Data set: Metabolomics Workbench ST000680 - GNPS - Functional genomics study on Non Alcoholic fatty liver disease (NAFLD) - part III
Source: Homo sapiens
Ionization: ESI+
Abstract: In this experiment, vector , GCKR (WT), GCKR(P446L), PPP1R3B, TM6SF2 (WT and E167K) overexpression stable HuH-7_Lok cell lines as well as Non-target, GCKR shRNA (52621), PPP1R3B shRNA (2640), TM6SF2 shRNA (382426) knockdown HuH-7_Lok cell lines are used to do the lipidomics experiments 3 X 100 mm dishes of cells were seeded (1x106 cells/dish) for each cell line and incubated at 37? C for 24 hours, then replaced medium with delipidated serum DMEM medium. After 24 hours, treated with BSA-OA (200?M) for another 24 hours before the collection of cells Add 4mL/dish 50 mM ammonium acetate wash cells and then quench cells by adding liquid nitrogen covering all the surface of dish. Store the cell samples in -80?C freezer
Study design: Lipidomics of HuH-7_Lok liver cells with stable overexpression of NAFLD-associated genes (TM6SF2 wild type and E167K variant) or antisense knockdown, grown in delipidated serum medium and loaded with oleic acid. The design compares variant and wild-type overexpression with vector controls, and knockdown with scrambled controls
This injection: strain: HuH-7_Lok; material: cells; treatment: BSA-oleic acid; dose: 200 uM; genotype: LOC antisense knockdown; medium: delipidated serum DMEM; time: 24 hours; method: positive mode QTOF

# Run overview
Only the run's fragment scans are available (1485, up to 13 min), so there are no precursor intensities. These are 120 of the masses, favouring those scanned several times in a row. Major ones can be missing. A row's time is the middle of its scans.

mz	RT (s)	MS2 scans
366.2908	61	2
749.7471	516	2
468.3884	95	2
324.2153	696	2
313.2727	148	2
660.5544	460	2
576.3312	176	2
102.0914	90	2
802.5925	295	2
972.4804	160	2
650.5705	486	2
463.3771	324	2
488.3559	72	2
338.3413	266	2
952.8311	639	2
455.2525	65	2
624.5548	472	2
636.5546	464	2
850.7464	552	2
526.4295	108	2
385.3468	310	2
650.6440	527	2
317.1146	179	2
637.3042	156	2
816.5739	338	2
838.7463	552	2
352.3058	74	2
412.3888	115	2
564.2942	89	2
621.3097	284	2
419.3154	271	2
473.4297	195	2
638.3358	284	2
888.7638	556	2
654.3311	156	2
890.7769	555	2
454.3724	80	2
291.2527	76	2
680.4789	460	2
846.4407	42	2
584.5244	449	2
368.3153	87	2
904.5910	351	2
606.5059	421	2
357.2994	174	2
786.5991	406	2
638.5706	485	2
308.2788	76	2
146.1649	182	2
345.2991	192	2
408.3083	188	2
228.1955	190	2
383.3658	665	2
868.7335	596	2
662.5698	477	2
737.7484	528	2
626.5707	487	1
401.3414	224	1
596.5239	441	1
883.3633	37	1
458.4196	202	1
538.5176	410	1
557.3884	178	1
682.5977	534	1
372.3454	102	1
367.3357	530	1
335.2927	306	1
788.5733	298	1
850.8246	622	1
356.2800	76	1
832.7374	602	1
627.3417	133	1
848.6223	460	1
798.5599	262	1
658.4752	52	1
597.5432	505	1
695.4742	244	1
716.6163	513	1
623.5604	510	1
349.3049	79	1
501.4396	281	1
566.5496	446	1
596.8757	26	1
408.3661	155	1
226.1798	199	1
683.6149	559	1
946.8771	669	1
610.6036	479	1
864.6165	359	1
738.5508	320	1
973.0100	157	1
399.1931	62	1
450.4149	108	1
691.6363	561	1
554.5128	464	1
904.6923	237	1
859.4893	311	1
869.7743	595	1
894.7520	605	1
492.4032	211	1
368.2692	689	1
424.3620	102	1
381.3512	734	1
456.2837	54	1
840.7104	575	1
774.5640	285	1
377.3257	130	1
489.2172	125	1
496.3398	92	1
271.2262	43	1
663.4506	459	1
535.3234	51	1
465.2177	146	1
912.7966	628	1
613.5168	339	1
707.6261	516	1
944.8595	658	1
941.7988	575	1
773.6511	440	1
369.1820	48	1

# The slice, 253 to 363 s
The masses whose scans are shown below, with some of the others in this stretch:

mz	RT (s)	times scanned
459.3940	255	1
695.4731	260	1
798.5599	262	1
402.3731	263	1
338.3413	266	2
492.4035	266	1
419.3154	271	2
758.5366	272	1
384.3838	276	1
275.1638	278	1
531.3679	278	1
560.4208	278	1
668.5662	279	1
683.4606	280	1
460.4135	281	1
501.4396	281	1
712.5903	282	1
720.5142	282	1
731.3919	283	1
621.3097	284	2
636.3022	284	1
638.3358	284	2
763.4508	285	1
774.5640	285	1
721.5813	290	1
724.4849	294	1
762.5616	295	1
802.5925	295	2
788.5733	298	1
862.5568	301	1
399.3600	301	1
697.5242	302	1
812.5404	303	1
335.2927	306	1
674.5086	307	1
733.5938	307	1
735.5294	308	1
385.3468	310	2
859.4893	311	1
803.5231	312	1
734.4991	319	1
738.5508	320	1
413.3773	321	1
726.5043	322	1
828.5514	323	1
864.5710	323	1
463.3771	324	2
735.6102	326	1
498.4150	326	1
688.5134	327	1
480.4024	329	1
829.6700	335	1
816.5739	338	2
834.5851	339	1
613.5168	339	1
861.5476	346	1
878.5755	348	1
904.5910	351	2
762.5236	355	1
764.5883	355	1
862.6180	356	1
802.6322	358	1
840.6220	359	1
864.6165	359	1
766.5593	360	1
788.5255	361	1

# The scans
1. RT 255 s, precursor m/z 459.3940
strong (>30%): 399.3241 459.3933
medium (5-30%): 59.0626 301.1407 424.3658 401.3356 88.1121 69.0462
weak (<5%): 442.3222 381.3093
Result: Composition C29H51N2O2+; not identified further. Another ion of the same compound would help confirm this.
Annotated peaks: 459.3933 C29H51N2O2+ (precursor); 399.3241 C27H43O2+ (C2H8N2 lost); 88.1121 C5H14N+

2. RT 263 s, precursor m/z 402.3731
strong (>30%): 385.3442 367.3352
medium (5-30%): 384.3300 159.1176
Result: Ranked ion formulas (unconfirmed): C27H48NO+, score 0.96. If right, neutral C27H47NO, [M+H]+. Assuming C27H48NO+: fragment formulas: 385.3442 C27H45O+, 367.3352 C27H43+, 159.1176 C12H15+. Neutral losses: H2O + NH3 to 367.3352.

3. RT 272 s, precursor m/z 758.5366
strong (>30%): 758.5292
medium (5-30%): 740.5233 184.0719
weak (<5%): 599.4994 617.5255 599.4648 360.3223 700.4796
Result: Tentative composition C41H77NO9P+.
Annotated peaks: 758.5292 C41H77NO9P+ (precursor); 740.5233 C41H75NO8P+ (H2O lost); 617.5255 C36H74O5P+

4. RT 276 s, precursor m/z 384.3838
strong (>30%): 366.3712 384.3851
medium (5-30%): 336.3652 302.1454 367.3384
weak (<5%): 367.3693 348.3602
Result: Ranked ion formulas (unconfirmed): C24H50NO2+, score 0.94. If right, neutral C24H49NO2, [M+H]+. Assuming C24H50NO2+: peaks explained: 366.3712 C24H48NO+, 348.3602 C24H46N+.

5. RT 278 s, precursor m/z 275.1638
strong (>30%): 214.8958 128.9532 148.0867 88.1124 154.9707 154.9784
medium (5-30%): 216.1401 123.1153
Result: By mass alone: 88.1124 C5H14N+.

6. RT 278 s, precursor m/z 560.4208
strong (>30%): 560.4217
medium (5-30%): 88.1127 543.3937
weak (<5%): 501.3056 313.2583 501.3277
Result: Neutral losses: NH3 to 543.3937. By mass alone: 88.1127 C5H14N+.

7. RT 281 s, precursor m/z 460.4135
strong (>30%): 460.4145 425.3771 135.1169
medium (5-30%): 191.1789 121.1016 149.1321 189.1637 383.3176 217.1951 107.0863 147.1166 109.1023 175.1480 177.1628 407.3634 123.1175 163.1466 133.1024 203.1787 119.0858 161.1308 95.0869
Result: Likely formula C30H50O2 ([M+NH4]+, ion C30H54NO2+). Class: Prenol lipids.
Annotated peaks: 460.4145 C30H54NO2+ (precursor); 425.3771 C30H49O+ (H2O + NH3 lost); 217.1951 C16H25+; 203.1787 C15H23+; 191.1789 C14H23+; 189.1637 C14H21+; 177.1628 C13H21+; 175.1480 C13H19+; 149.1321 C11H17+; 147.1166 C11H15+; 135.1169 C10H15+; 123.1175 C9H15+; 121.1016 C9H13+; 119.0858 C9H11+; 107.0863 C8H11+
Structure candidates for C30H50O2 [M+NH4]+, most likely first: diepoxysqualene, CC(=CCCC=C(C)CCC=C(C)CCC1OC1(C)C)CCC=C(C)CCC1OC1(C)C: 11%; CC(=CCCC=C(C)CCC1OC1(C)C)CCC=C(C)CCC=C(C)CCC1OC1(C)C: 4%; Lup-20(29)-ene-2alpha,3beta-diol, C=C(C)C1CCC2(C)CCC3(C)C(CCC4C5(C)CC(O)C(O)C(C)(C)C5CCC43C)C12: 3%; other: 82%

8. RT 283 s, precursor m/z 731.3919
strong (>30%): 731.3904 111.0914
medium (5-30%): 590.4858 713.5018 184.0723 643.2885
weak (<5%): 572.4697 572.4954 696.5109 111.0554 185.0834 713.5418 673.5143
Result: By mass alone: 111.0914 C6H11N2+, 111.0554 C5H7N2O+.

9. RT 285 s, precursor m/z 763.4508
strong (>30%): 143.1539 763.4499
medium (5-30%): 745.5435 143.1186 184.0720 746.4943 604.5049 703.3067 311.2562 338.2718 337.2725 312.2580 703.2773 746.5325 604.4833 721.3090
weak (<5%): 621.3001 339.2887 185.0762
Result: By mass alone: 143.1539 C8H19N2+, 143.1186 C7H15N2O+.

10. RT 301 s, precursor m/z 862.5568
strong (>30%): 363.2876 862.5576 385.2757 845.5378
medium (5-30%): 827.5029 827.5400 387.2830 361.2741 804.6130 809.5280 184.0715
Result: Composition C48H81NO10P+; not identified further. Class: Glycerophospholipids.
Annotated peaks: 862.5576 C48H81NO10P+ (precursor); 809.5280 C45H78O10P+ (C3H3N lost); 363.2876 C23H39O3+; 361.2741 C23H37O3+

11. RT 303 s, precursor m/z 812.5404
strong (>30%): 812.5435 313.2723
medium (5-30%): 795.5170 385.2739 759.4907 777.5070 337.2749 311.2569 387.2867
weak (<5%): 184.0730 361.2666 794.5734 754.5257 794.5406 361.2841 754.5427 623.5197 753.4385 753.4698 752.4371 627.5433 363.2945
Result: Composition C44H79NO10P+; not identified further. Class: Glycerophospholipids.
Annotated peaks: 812.5435 C44H79NO10P+ (precursor); 795.5170 C44H76O10P+ (NH3 lost); 777.5070 C44H74O9P+ (H2O + NH3 lost); 753.4698 C41H70O10P+ (C3H9N lost); 385.2739 C25H37O3+; 337.2749 C21H37O3+; 313.2723 C19H37O3+; 311.2569 C19H35O3+; 184.0730 C5H15NO4P+

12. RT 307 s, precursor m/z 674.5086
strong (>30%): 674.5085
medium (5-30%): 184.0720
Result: Tentative composition C37H73NO7P+. Class: Glycerophospholipids.

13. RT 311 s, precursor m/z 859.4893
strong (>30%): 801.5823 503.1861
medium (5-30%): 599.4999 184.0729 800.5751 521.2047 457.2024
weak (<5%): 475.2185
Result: Tentative composition C46H77KO10P+. Another ion of the same compound would help confirm this.

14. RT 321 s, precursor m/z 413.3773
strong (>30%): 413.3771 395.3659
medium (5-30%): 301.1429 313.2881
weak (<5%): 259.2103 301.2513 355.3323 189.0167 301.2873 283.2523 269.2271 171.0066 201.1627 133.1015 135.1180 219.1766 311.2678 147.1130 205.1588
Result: Composition C29H49O+; not identified further.
Annotated peaks: 413.3771 C29H49O+ (precursor); 395.3659 C29H47+ (H2O lost); 313.2881 C23H37+; 301.2873 C22H37+; 301.2513 C21H33O+; 269.2271 C20H29+; 205.1588 C14H21O+; 201.1627 C15H21+; 133.1015 C10H13+
Structure candidates for C29H48O [M+H]+, most likely first: 4,4-dimethyl-8,14-cholestadien-3beta-ol, CC(C)CCCC(C)C1CC=C2C3=C(CCC21C)C1(C)CCC(O)C(C)(C)C1CC3: 6%; CC(C)CCCC(C)C1CCC2C3=CCC4C(C)(CCC(O)C4(C)C)C3=CCC21C: 4%; CC(C)=CCCC(C)C1CCC2C3=C(CCC21C)C1(C)CC(C)(C)C(O)CC1CC3: 4%; 4alpha-Methylfecosterol, C=C(CCC(C)C1CCC2C3=C(CCC21C)C1(C)CCC(O)C(C)C1CC3)C(C)C: 3%; other: 83%

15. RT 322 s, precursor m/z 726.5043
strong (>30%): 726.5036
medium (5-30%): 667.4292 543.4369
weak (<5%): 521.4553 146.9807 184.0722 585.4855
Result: Composition C38H74NNaO8P+; not identified further. Class: Glycerophospholipids.
Annotated peaks: 726.5036 C38H74NNaO8P+ (precursor); 667.4292 C35H65NaO8P+ (C3H9N lost); 585.4855 C36H66NaO4+; 543.4369 C33H60NaO4+; 146.9807 C2H5NaO4P+

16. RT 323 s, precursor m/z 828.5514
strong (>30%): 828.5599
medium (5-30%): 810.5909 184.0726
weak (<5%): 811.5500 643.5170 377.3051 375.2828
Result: PC 40:9, C48H78NO8P, [M+H]+; phosphatidylcholine by its class-specific fragments.
Annotated peaks: 828.5599 C48H79NO8P+ (precursor); 377.3051 C24H41O3+; 184.0726 C5H15NO4P+

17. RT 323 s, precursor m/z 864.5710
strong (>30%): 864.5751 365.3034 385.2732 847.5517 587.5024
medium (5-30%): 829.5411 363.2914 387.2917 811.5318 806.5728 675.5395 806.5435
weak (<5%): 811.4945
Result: Composition C48H83NO10P+; not identified further. Class: Glycerophospholipids.
Annotated peaks: 864.5751 C48H83NO10P+ (precursor); 847.5517 C48H80O10P+ (NH3 lost); 829.5411 C48H78O9P+ (H2O + NH3 lost); 811.5318 C44H78NO10P+•; 587.5024 C38H67O4+; 365.3034 C23H41O3+

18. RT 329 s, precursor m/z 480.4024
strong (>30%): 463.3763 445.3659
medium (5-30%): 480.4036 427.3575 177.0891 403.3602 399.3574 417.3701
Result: Likely formula C29H50O4 ([M+NH4]+, ion C29H54NO4+).
Annotated peaks: 480.4036 C29H54NO4+ (precursor); 463.3763 C29H51O4+ (NH3 lost); 445.3659 C29H49O3+ (H2O + NH3 lost); 427.3575 C29H47O2+ (2 H2O + NH3 lost); 417.3701 C28H49O2+ (CH5NO2 lost)
Structure candidates for C29H50O4 [M+NH4]+, most likely first: CC1=C(CCC(C)(O)CCCC(C)CCCC(C)CCCC(C)C)C(=O)C2(C)OC2(C)C1=O: 16%; Alpha-Tocospiro A, CC(=O)C1(O)C(C)=C(C)C(=O)C12CCC(C)(CCCC(C)CCCC(C)CCCC(C)C)O2: 15%; CC1=C(C)C(=O)C2(CCC(C)(O)CCCC(C)CCCC(C)CCCC(C)C)OC2(C)C1=O: 10%; CC1=C2CCC(C)(CCCC(C)CCCC(C)CCCC(C)C)OC23OC3(C)C(C)(O)C1=O: 7%; CC(=O)C12OC(C)(CCCC(C)CCCC(C)CCCC(C)C)CCC1(O)C(=O)C(C)=C2C: 5%; other: 47%

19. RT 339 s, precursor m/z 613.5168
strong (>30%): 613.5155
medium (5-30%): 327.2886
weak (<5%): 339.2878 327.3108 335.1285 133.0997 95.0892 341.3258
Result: Tentative composition C40H69O4+.
Annotated peaks: 613.5155 C40H69O4+ (precursor); 339.2878 C21H39O3+; 327.2886 C20H39O3+

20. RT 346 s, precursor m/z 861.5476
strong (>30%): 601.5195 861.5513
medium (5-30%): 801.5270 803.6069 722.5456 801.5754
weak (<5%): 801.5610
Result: Likely formula C45H81O13P ([M+H]+, ion C45H82O13P+). Class: Glycerophospholipids.
Annotated peaks: 861.5513 C45H82O13P+ (precursor); 801.5270 C43H78O11P+ (C2H4O2 lost); 601.5195 C39H69O4+

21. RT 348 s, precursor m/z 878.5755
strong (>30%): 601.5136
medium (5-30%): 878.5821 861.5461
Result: Comes out with scan 20, and the two masses fit one molecule, C45H81O13P, as [M+H]+ there and [M+NH4]+ here. PI 36:3, C45H81O13P, [M+NH4]+; phosphatidylinositol by its class-specific fragments.
Annotated peaks: 878.5821 C45H85NO13P+ (precursor); 861.5461 C45H82O13P+ (NH3 lost)

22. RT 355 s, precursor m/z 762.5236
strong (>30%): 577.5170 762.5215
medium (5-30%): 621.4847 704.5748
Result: [M+H]+ of PS 34:1, C40H76NO10P (rule-based lipid annotation).
Annotated peaks: 762.5215 C40H77NO10P+ (precursor); 621.4847 C34H70O7P+; 577.5170 C37H69O4+

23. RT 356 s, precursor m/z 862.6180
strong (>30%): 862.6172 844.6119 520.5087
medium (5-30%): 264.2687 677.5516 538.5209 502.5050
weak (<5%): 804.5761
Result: C46H88NO13+ fits the precursor's mass; [M+H]+ of C46H87NO13. Structure not assigned.
Annotated peaks: 862.6172 C46H88NO13+ (precursor); 844.6119 C46H86NO12+ (H2O lost); 538.5209 C34H68NO3+; 520.5087 C34H66NO2+; 264.2687 C18H34N+

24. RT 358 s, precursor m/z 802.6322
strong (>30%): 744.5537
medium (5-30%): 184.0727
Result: Likely formula C45H88NO8P ([M+H]+, ion C45H89NO8P+). Class: Glycerophospholipids.
Annotated peaks: 744.5537 C41H79NO8P+ (C4H10 lost); 184.0727 C5H15NO4P+

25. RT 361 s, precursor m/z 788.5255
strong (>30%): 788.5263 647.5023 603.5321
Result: Composition C45H75NO8P+; not identified further. Class: Glycerophospholipids.
Annotated peaks: 788.5263 C45H75NO8P+ (precursor); 647.5023 C43H67O4+; 603.5321 C39H71O4+

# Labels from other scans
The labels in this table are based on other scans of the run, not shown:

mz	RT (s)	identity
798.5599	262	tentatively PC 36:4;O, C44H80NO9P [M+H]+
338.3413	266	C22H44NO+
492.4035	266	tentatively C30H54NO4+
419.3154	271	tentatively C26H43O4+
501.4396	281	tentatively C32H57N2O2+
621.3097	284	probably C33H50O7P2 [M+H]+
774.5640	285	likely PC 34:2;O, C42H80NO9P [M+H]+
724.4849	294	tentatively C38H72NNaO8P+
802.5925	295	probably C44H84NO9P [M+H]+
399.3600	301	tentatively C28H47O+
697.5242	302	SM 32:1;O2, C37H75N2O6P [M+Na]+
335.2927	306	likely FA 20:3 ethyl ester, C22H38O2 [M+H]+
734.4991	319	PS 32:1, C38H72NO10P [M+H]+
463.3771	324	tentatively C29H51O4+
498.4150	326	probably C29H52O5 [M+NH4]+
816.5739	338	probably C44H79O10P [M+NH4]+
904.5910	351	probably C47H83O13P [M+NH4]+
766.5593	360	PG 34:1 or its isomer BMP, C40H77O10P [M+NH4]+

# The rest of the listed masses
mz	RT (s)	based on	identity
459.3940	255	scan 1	probably C29H51N2O2+
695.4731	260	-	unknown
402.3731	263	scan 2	unknown
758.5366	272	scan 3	tentatively C41H77NO9P+
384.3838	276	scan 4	unknown
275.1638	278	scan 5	unknown
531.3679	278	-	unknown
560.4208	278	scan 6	unknown
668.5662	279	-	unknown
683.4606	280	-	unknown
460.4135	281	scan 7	probably C30H50O2 [M+NH4]+
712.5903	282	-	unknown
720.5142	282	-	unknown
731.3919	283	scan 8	unknown
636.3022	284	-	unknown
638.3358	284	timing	probably [M+NH4]+ of the molecule that gives 621.3097 (C33H50O7P2)
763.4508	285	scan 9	unknown
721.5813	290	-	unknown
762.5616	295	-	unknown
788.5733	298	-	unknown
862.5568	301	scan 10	C48H81NO10P+
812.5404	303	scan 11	C44H79NO10P+
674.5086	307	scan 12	tentatively C37H73NO7P+
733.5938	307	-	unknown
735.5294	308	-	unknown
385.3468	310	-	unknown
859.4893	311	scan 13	tentatively C46H77KO10P+
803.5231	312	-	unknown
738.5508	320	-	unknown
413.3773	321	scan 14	C29H49O+
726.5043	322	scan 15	C38H74NNaO8P+
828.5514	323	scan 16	PC 40:9, C48H78NO8P [M+H]+
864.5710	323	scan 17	C48H83NO10P+
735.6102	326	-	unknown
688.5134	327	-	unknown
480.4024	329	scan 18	probably C29H50O4 [M+NH4]+
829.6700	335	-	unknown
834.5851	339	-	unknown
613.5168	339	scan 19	tentatively C40H69O4+
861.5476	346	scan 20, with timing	probably [M+H]+ of the molecule that gives 878.5755 (PI 36:3)
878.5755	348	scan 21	PI 36:3, C45H81O13P [M+NH4]+
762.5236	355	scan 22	PS 34:1, C40H76NO10P [M+H]+
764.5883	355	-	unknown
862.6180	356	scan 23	probably C46H87NO13 [M+H]+
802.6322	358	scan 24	probably C45H88NO8P [M+H]+
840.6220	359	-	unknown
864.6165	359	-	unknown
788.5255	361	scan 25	C45H75NO8P+

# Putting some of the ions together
- At 284 s, 2 masses probably come from one molecule, C33H50O7P2: 621.3097 [M+H]+ and 638.3358 [M+NH4]+.
- At 348 s, 2 masses probably come from one molecule, PI 36:3 (C45H81O13P): 878.5755 [M+NH4]+ and 861.5476 [M+H]+.